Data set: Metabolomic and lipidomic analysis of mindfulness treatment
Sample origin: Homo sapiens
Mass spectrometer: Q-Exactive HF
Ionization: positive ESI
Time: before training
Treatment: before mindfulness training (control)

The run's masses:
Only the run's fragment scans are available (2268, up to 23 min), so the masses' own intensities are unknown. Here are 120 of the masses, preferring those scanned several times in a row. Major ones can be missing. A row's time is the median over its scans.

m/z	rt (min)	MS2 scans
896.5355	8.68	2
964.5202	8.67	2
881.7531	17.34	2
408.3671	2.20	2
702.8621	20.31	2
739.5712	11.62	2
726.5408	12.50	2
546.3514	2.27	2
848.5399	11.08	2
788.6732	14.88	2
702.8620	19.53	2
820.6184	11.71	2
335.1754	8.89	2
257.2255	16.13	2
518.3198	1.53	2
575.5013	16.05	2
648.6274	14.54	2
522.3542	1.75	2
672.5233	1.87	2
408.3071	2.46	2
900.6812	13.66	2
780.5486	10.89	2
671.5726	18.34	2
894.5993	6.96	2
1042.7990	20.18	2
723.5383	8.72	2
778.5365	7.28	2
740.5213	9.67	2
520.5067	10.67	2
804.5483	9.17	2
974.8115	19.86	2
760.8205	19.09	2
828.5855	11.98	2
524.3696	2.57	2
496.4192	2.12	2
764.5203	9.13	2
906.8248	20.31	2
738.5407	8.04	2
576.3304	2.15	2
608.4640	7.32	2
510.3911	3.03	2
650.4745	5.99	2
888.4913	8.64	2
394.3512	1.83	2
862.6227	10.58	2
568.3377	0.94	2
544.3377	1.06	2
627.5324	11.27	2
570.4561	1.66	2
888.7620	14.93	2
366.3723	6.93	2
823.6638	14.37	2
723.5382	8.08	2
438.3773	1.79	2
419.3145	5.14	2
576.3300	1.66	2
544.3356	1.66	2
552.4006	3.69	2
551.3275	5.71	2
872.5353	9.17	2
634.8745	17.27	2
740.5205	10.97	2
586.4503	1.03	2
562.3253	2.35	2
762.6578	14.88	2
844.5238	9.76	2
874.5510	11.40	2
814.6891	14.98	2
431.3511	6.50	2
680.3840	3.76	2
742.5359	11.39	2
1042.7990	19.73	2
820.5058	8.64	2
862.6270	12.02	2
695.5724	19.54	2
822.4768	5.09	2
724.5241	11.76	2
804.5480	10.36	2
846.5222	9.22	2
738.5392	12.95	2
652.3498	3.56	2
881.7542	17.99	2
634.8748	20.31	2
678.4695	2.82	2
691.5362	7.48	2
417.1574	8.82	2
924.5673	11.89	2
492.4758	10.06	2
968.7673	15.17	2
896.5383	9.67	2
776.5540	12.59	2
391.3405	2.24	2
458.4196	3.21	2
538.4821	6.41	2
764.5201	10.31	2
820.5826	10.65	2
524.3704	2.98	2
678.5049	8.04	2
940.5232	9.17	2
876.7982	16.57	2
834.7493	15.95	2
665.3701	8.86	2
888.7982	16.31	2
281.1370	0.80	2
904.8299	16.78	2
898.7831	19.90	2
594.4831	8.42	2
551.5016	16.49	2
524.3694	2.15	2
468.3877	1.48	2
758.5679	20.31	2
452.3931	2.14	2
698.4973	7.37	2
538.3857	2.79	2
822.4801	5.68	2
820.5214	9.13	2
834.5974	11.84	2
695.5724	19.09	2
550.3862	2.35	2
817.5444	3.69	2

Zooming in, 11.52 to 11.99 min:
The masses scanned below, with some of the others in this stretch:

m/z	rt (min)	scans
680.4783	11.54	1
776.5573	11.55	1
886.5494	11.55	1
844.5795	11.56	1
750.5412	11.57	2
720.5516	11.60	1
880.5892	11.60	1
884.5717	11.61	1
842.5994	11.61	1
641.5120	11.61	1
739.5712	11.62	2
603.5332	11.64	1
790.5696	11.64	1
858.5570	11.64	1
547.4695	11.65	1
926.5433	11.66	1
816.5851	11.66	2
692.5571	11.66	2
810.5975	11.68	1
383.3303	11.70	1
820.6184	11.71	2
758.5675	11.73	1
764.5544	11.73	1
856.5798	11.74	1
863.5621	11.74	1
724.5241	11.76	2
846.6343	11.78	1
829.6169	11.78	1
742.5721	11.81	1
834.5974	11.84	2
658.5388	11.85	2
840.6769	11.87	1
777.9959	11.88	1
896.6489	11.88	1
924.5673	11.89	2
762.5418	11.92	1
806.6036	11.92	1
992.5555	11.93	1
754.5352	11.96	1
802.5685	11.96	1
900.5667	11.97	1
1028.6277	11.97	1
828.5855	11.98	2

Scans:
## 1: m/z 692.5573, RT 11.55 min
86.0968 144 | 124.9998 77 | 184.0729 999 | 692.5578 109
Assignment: [M+H]+ of PC O-30:0, C38H78NO7P (rule-based lipid annotation).
Assigned peaks:
m/z 692.5578 precursor
m/z 184.0729 C5H15NO4P+
m/z 124.9998 C2H6O4P+
m/z 86.0968 C5H12N+

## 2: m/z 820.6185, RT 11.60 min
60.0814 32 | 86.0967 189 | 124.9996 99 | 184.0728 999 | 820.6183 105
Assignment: ether phosphatidylcholine; PC O-40:6; C48H86NO7P; [M+H]+. Only the total of carbons and double bonds is known.
Assigned peaks:
m/z 820.6183 precursor
m/z 184.0728 C5H15NO4P+
m/z 124.9996 C2H6O4P+
m/z 86.0967 C5H12N+

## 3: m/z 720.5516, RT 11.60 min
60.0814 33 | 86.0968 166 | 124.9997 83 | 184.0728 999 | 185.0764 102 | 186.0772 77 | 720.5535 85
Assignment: [M+H]+ of PC 31:0, C39H78NO8P (rule-based lipid annotation).
Assigned peaks:
m/z 720.5535 precursor
m/z 184.0728 C5H15NO4P+
m/z 124.9997 C2H6O4P+
m/z 86.0968 C5H12N+

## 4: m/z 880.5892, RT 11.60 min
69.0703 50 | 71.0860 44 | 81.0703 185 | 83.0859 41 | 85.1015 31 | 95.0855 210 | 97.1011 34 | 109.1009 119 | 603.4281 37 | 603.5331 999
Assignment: Lipid: PI 36:2 (C45H83O13P, [M+NH4]+).
Assigned peaks:
m/z 603.5331 C39H71O4+
m/z 109.1009 C8H13+
m/z 95.0855 C7H11+
m/z 83.0859 C6H11+
m/z 81.0703 C6H9+
m/z 71.0860 C5H11+
m/z 69.0703 C5H9+

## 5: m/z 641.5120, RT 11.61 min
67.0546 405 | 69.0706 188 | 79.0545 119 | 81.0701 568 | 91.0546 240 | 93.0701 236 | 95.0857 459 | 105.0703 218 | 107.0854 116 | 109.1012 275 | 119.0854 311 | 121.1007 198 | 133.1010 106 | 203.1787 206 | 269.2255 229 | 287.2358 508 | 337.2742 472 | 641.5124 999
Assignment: Ion C41H69O5+, likely [M+H]+ of C41H68O5; structure open. Confidence 0.90.
Assigned peaks:
m/z 641.5124 precursor
m/z 337.2742 C21H37O3+
m/z 203.1787 C15H23+
m/z 133.1010 C10H13+
m/z 121.1007 C9H13+
m/z 119.0854 C9H11+
m/z 109.1012 C8H13+
m/z 107.0854 C8H11+
m/z 105.0703 C8H9+
m/z 95.0857 C7H11+
m/z 93.0701 C7H9+
m/z 91.0546 C7H7+
m/z 81.0701 C6H9+
m/z 79.0545 C6H7+
m/z 69.0706 C5H9+
m/z 67.0546 C5H7+

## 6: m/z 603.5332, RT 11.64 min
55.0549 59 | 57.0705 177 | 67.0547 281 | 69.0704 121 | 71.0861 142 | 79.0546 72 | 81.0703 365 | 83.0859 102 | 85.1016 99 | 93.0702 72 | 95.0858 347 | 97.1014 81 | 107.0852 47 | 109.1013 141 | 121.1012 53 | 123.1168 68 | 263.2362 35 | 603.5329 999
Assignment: Ion formula C39H71O4+; adduct and structure open. Confidence 0.93. Class: Glycerolipids.
Assigned peaks:
m/z 603.5329 precursor
m/z 263.2362 C18H31O+
m/z 123.1168 C9H15+
m/z 121.1012 C9H13+
m/z 109.1013 C8H13+
m/z 107.0852 C8H11+
m/z 97.1014 C7H13+
m/z 95.0858 C7H11+
m/z 93.0702 C7H9+
m/z 85.1016 C6H13+
m/z 83.0859 C6H11+
m/z 81.0703 C6H9+
m/z 79.0546 C6H7+
m/z 71.0861 C5H11+
m/z 69.0704 C5H9+
m/z 67.0547 C5H7+
m/z 57.0705 C4H9+
m/z 55.0549 C4H7+

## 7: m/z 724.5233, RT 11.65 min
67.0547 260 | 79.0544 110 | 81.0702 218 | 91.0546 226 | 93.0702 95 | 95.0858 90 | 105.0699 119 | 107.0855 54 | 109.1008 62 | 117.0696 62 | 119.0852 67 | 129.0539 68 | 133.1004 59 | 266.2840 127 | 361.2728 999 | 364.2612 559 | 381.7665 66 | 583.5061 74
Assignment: Lipid PE O-36:5 (C41H74NO7P, [M+H]+); chains and positions are not fixed. Confidence 0.96.
Assigned peaks:
m/z 364.2612 C18H39NO4P+
m/z 361.2728 C23H37O3+
m/z 266.2840 C18H36N+
m/z 133.1004 C10H13+
m/z 129.0539 C6H9O3+
m/z 119.0852 C9H11+
m/z 117.0696 C9H9+
m/z 109.1008 C8H13+
m/z 107.0855 C8H11+
m/z 105.0699 C8H9+
m/z 95.0858 C7H11+
m/z 93.0702 C7H9+
m/z 91.0546 C7H7+
m/z 81.0702 C6H9+
m/z 79.0544 C6H7+
m/z 67.0547 C5H7+

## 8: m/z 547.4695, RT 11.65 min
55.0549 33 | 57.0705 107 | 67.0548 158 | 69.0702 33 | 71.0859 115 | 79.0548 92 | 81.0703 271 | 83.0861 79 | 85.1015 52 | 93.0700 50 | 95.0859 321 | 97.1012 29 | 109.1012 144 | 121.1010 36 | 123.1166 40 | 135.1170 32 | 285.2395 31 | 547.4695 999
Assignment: Ion C35H63O4+, likely [M+H-H2O]+ of C35H64O5; structure open. Confidence 0.92. Class: Glycerolipids.
Assigned peaks:
m/z 547.4695 precursor
m/z 135.1170 C10H15+
m/z 123.1166 C9H15+
m/z 121.1010 C9H13+
m/z 109.1012 C8H13+
m/z 97.1012 C7H13+
m/z 95.0859 C7H11+
m/z 93.0700 C7H9+
m/z 85.1015 C6H13+
m/z 83.0861 C6H11+
m/z 81.0703 C6H9+
m/z 79.0548 C6H7+
m/z 71.0859 C5H11+
m/z 69.0702 C5H9+
m/z 67.0548 C5H7+
m/z 57.0705 C4H9+
m/z 55.0549 C4H7+

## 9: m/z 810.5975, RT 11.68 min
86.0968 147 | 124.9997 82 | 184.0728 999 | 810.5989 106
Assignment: Level 3: PC 38:4 | C46H84NO8P | [M+H]+.
Assigned peaks:
m/z 810.5989 precursor
m/z 184.0728 C5H15NO4P+
m/z 124.9997 C2H6O4P+
m/z 86.0968 C5H12N+

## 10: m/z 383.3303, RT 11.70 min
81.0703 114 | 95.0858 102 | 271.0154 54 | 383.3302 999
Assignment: Ion formula C27H43O+; adduct and structure open. Confidence 0.90. Class: Steroids and steroid derivatives.
Ranked candidates for C27H42O [M+H]+:
3,5-cholestadien-7-one, CC(C)CCCC(C)C1CCC2C3C(=O)C=C4C=CCCC4(C)C3CCC12C, p=0.40
CC(C)CCCC(C)C1CCC2C3C(C=O)=C4C=CCCC4(C)C3CCC12C, p=0.10
CC(C)CCCC(C)C1CCC2C3CCC4=CC=CC(=O)C4(C)C3CCC12C, p=0.04
other, p=0.46
Assigned peaks:
m/z 383.3302 precursor
m/z 95.0858 C7H11+
m/z 81.0703 C6H9+

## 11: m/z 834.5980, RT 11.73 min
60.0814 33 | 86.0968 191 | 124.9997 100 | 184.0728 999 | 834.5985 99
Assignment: [M+H]+ of PC 40:6, C48H84NO8P (rule-based lipid annotation). Sum composition; the individual chains are not resolved.
Assigned peaks:
m/z 834.5985 precursor
m/z 184.0728 C5H15NO4P+
m/z 124.9997 C2H6O4P+
m/z 86.0968 C5H12N+

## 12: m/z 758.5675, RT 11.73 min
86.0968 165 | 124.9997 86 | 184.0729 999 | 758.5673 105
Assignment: phosphatidylcholine; PC 34:2; C42H80NO8P; [M+H]+.
Assigned peaks:
m/z 758.5673 precursor
m/z 184.0729 C5H15NO4P+
m/z 124.9997 C2H6O4P+
m/z 86.0968 C5H12N+

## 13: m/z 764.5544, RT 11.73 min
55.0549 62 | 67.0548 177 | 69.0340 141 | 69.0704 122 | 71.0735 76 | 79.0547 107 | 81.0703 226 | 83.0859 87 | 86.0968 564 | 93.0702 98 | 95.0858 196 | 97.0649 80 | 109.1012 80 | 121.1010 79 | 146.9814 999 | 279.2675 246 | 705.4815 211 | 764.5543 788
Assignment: Ion formula C42H80NNaO7P+; adduct and structure open. Confidence 0.93. Class: Glycerophospholipids.
Assigned peaks:
m/z 764.5543 precursor
m/z 705.4815 C39H71NaO7P+ (C3H9N lost)
m/z 279.2675 C19H35O+
m/z 146.9814 C2H5NaO4P+
m/z 121.1010 C9H13+
m/z 109.1012 C8H13+
m/z 97.0649 C6H9O+
m/z 95.0858 C7H11+
m/z 93.0702 C7H9+
m/z 86.0968 C5H12N+
m/z 83.0859 C6H11+
m/z 81.0703 C6H9+
m/z 79.0547 C6H7+
m/z 69.0704 C5H9+
m/z 69.0340 C4H5O+
m/z 67.0548 C5H7+
m/z 55.0549 C4H7+

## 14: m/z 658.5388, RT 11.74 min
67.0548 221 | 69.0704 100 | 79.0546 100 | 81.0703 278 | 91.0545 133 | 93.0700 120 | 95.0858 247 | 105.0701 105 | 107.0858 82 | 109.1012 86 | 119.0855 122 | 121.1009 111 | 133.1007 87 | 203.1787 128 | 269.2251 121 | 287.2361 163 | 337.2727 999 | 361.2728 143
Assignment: diacylglycerol; DG 18:2_20:4; C41H68O5; [M+NH4]+. Double-bond positions are not determined.
Assigned peaks:
m/z 361.2728 C23H37O3+
m/z 337.2727 C21H37O3+
m/z 287.2361 C20H31O+
m/z 203.1787 C15H23+
m/z 133.1007 C10H13+
m/z 121.1009 C9H13+
m/z 119.0855 C9H11+
m/z 109.1012 C8H13+
m/z 107.0858 C8H11+
m/z 105.0701 C8H9+
m/z 95.0858 C7H11+
m/z 93.0700 C7H9+
m/z 91.0545 C7H7+
m/z 81.0703 C6H9+
m/z 79.0546 C6H7+
m/z 69.0704 C5H9+
m/z 67.0548 C5H7+

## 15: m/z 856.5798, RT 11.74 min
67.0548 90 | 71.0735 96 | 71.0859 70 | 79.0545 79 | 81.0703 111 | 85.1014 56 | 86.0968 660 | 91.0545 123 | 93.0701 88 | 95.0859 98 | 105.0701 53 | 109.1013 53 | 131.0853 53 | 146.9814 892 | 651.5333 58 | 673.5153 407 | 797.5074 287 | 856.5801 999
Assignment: Ion C48H84NNaO8P+, likely [M+Na]+ of C48H84NO8P; structure open. Confidence 0.92. Class: Glycerophospholipids.
Assigned peaks:
m/z 856.5801 precursor
m/z 797.5074 C45H75NaO8P+ (C3H9N lost)
m/z 146.9814 C2H5NaO4P+
m/z 131.0853 C10H11+
m/z 109.1013 C8H13+
m/z 105.0701 C8H9+
m/z 95.0859 C7H11+
m/z 93.0701 C7H9+
m/z 91.0545 C7H7+
m/z 86.0968 C5H12N+
m/z 85.1014 C6H13+
m/z 81.0703 C6H9+
m/z 79.0545 C6H7+
m/z 71.0859 C5H11+
m/z 67.0548 C5H7+

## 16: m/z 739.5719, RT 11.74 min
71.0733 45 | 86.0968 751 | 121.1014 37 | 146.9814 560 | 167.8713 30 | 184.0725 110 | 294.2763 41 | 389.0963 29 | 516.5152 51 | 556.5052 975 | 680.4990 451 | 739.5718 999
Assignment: Ion C40H81N2NaO6P+, likely [M+Na]+ of C40H81N2O6P; structure open. Confidence 0.97. Class: Sphingolipids.
Assigned peaks:
m/z 739.5718 precursor
m/z 680.4990 C37H72NNaO6P+ (C3H9N lost)
m/z 556.5052 C35H67NNaO2+ (C5H14NO4P lost)
m/z 516.5152 C35H66NO+
m/z 294.2763 C17H37NNaO+
m/z 146.9814 C2H5NaO4P+
m/z 86.0968 C5H12N+

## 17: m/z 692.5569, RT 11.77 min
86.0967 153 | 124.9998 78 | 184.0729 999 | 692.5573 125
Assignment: [M+H]+ of PC O-30:0, C38H78NO7P (rule-based lipid annotation).
Assigned peaks:
m/z 692.5573 precursor
m/z 184.0729 C5H15NO4P+
m/z 124.9998 C2H6O4P+
m/z 86.0967 C5H12N+

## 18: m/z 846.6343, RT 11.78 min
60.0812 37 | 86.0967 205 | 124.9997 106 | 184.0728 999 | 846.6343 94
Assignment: Level 3: PC O-42:7 | C50H88NO7P | [M+H]+. Only the total of carbons and double bonds is known.
Assigned peaks:
m/z 846.6343 precursor
m/z 184.0728 C5H15NO4P+
m/z 124.9997 C2H6O4P+
m/z 86.0967 C5H12N+

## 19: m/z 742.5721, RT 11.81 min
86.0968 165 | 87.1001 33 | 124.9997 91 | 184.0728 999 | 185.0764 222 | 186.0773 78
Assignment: Level 3: PC O-34:3 | C42H80NO7P | [M+H]+.
Assigned peaks:
m/z 184.0728 C5H15NO4P+
m/z 124.9997 C2H6O4P+
m/z 86.0968 C5H12N+

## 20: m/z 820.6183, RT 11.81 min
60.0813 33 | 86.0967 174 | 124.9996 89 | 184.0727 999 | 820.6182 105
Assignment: Lipid: PC O-40:6 (C48H86NO7P, [M+H]+).
Assigned peaks:
m/z 820.6182 precursor
m/z 184.0727 C5H15NO4P+
m/z 124.9996 C2H6O4P+
m/z 86.0967 C5H12N+

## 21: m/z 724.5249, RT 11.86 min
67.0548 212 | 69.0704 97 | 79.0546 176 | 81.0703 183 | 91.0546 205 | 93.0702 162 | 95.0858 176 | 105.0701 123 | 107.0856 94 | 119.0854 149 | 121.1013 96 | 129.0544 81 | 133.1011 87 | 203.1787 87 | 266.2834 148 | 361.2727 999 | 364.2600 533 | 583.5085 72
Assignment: Lipid PE O-36:5 (C41H74NO7P, [M+H]+); chains and positions are not fixed. Confidence 0.98.
Assigned peaks:
m/z 583.5085 C39H67O3+ (C2H8NO4P lost)
m/z 364.2600 C18H39NO4P+
m/z 361.2727 C23H37O3+
m/z 266.2834 C18H36N+
m/z 203.1787 C15H23+
m/z 133.1011 C10H13+
m/z 129.0544 C6H9O3+
m/z 121.1013 C9H13+
m/z 119.0854 C9H11+
m/z 107.0856 C8H11+
m/z 105.0701 C8H9+
m/z 95.0858 C7H11+
m/z 93.0702 C7H9+
m/z 91.0546 C7H7+
m/z 81.0703 C6H9+
m/z 79.0546 C6H7+
m/z 69.0704 C5H9+
m/z 67.0548 C5H7+

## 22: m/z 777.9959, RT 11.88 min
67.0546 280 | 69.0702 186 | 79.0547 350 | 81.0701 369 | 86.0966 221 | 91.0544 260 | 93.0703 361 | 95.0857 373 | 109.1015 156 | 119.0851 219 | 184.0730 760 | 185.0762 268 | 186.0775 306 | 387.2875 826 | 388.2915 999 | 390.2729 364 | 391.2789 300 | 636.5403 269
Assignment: Fragments with one fitting formula: 119.0851 C9H11+, 109.1015 C8H13+, 95.0857 C7H11+, 93.0703 C7H9+, 91.0544 C7H7+, 86.0966 C5H12N+, 81.0701 C6H9+, 79.0547 C6H7+, 69.0702 C5H9+, 67.0546 C5H7+.

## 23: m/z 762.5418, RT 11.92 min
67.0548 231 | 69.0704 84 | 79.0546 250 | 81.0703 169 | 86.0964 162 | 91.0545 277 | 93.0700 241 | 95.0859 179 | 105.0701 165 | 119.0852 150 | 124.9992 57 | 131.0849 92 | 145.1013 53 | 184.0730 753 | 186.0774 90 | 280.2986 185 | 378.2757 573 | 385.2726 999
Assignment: [M+H]+ of PC O-36:7, C44H76NO7P (rule-based lipid annotation). Sum composition; the individual chains are not resolved.
Assigned peaks:
m/z 378.2757 C19H41NO4P+
m/z 184.0730 C5H15NO4P+
m/z 145.1013 C11H13+
m/z 131.0849 C10H11+
m/z 124.9992 C2H6O4P+
m/z 119.0852 C9H11+
m/z 105.0701 C8H9+
m/z 95.0859 C7H11+
m/z 93.0700 C7H9+
m/z 91.0545 C7H7+
m/z 86.0964 C5H12N+
m/z 81.0703 C6H9+
m/z 79.0546 C6H7+
m/z 69.0704 C5H9+
m/z 67.0548 C5H7+

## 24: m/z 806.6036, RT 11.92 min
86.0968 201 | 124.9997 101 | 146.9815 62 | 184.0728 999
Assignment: Ion C47H85NO7P+, likely [M+H]+ of C47H84NO7P; structure open. Confidence 0.98. Class: Glycerophospholipids.
Assigned peaks:
m/z 184.0728 C5H15NO4P+
m/z 124.9997 C2H6O4P+
m/z 86.0968 C5H12N+

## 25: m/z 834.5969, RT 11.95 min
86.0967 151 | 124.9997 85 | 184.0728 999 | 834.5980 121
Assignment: [M+H]+ of PC 40:6, C48H84NO8P (rule-based lipid annotation). Only the total of carbons and double bonds is known.
Assigned peaks:
m/z 834.5980 precursor
m/z 184.0728 C5H15NO4P+
m/z 124.9997 C2H6O4P+
m/z 86.0967 C5H12N+

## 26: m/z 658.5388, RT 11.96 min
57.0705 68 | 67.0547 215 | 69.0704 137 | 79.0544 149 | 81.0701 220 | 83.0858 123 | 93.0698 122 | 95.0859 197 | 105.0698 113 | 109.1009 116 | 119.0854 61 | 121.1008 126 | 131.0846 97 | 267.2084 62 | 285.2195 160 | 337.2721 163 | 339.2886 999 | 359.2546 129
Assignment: Ion C41H72NO5+, likely [M+NH4]+ of C41H68O5; structure open. Confidence 0.99. Class: Glycerolipids.
Assigned peaks:
m/z 339.2886 C21H39O3+
m/z 121.1008 C9H13+
m/z 119.0854 C9H11+
m/z 109.1009 C8H13+
m/z 105.0698 C8H9+
m/z 95.0859 C7H11+
m/z 93.0698 C7H9+
m/z 83.0858 C6H11+
m/z 81.0701 C6H9+
m/z 79.0544 C6H7+
m/z 69.0704 C5H9+
m/z 67.0547 C5H7+
m/z 57.0705 C4H9+

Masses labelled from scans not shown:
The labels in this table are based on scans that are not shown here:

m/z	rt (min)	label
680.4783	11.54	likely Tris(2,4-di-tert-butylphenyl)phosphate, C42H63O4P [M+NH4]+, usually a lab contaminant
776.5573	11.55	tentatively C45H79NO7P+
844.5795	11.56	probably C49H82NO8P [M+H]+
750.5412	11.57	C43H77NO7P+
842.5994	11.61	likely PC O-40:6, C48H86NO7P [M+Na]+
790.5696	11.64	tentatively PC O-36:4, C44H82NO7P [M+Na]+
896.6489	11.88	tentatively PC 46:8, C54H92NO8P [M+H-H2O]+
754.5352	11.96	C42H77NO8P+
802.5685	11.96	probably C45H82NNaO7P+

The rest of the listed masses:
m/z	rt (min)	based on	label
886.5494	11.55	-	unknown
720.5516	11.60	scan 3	PC 31:0, C39H78NO8P [M+H]+
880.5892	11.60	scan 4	PI 36:2, C45H83O13P [M+NH4]+
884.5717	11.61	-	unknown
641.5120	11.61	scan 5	probably C41H68O5 [M+H]+
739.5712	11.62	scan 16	probably C40H81N2O6P [M+Na]+
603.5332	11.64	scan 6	C39H71O4+
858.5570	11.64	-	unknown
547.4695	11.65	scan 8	probably C35H64O5 [M+H-H2O]+
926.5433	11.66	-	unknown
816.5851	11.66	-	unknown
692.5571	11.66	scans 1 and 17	PC O-30:0, C38H78NO7P [M+H]+
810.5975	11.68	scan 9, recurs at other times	PC 38:4, C46H84NO8P [M+H]+ (perhaps background, or a peak's tail)
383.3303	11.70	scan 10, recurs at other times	C27H43O+ (perhaps background, or a peak's tail)
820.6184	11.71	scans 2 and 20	PC O-40:6, C48H86NO7P [M+H]+
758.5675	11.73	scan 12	PC 34:2, C42H80NO8P [M+H]+
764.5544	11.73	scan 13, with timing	probably [M+Na]+ of the molecule that gives 742.5721 (PC O-34:3)
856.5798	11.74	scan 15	probably C48H84NO8P [M+Na]+
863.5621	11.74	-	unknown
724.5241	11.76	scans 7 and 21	PE O-36:5, C41H74NO7P [M+H]+
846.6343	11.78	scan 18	PC O-42:7, C50H88NO7P [M+H]+
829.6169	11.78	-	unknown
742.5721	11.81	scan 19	PC O-34:3, C42H80NO7P [M+H]+
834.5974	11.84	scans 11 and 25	PC 40:6, C48H84NO8P [M+H]+
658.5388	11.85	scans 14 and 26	DG 18:2_20:4, C41H68O5 [M+NH4]+
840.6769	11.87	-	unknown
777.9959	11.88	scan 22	unknown
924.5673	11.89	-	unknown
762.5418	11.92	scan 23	PC O-36:7, C44H76NO7P [M+H]+
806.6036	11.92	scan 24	probably C47H84NO7P [M+H]+
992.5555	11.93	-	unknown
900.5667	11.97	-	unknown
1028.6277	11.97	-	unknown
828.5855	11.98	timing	probably [M+Na]+ of the molecule that gives 806.6036 (C47H84NO7P)

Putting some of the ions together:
- At 11.81 min, 2 masses probably come from one molecule, PC O-34:3 (C42H80NO7P): 742.5721 [M+H]+ and 764.5544 [M+Na]+.
- At 11.92 min, 2 masses probably come from one molecule, C47H84NO7P: 806.6036 [M+H]+ and 828.5855 [M+Na]+.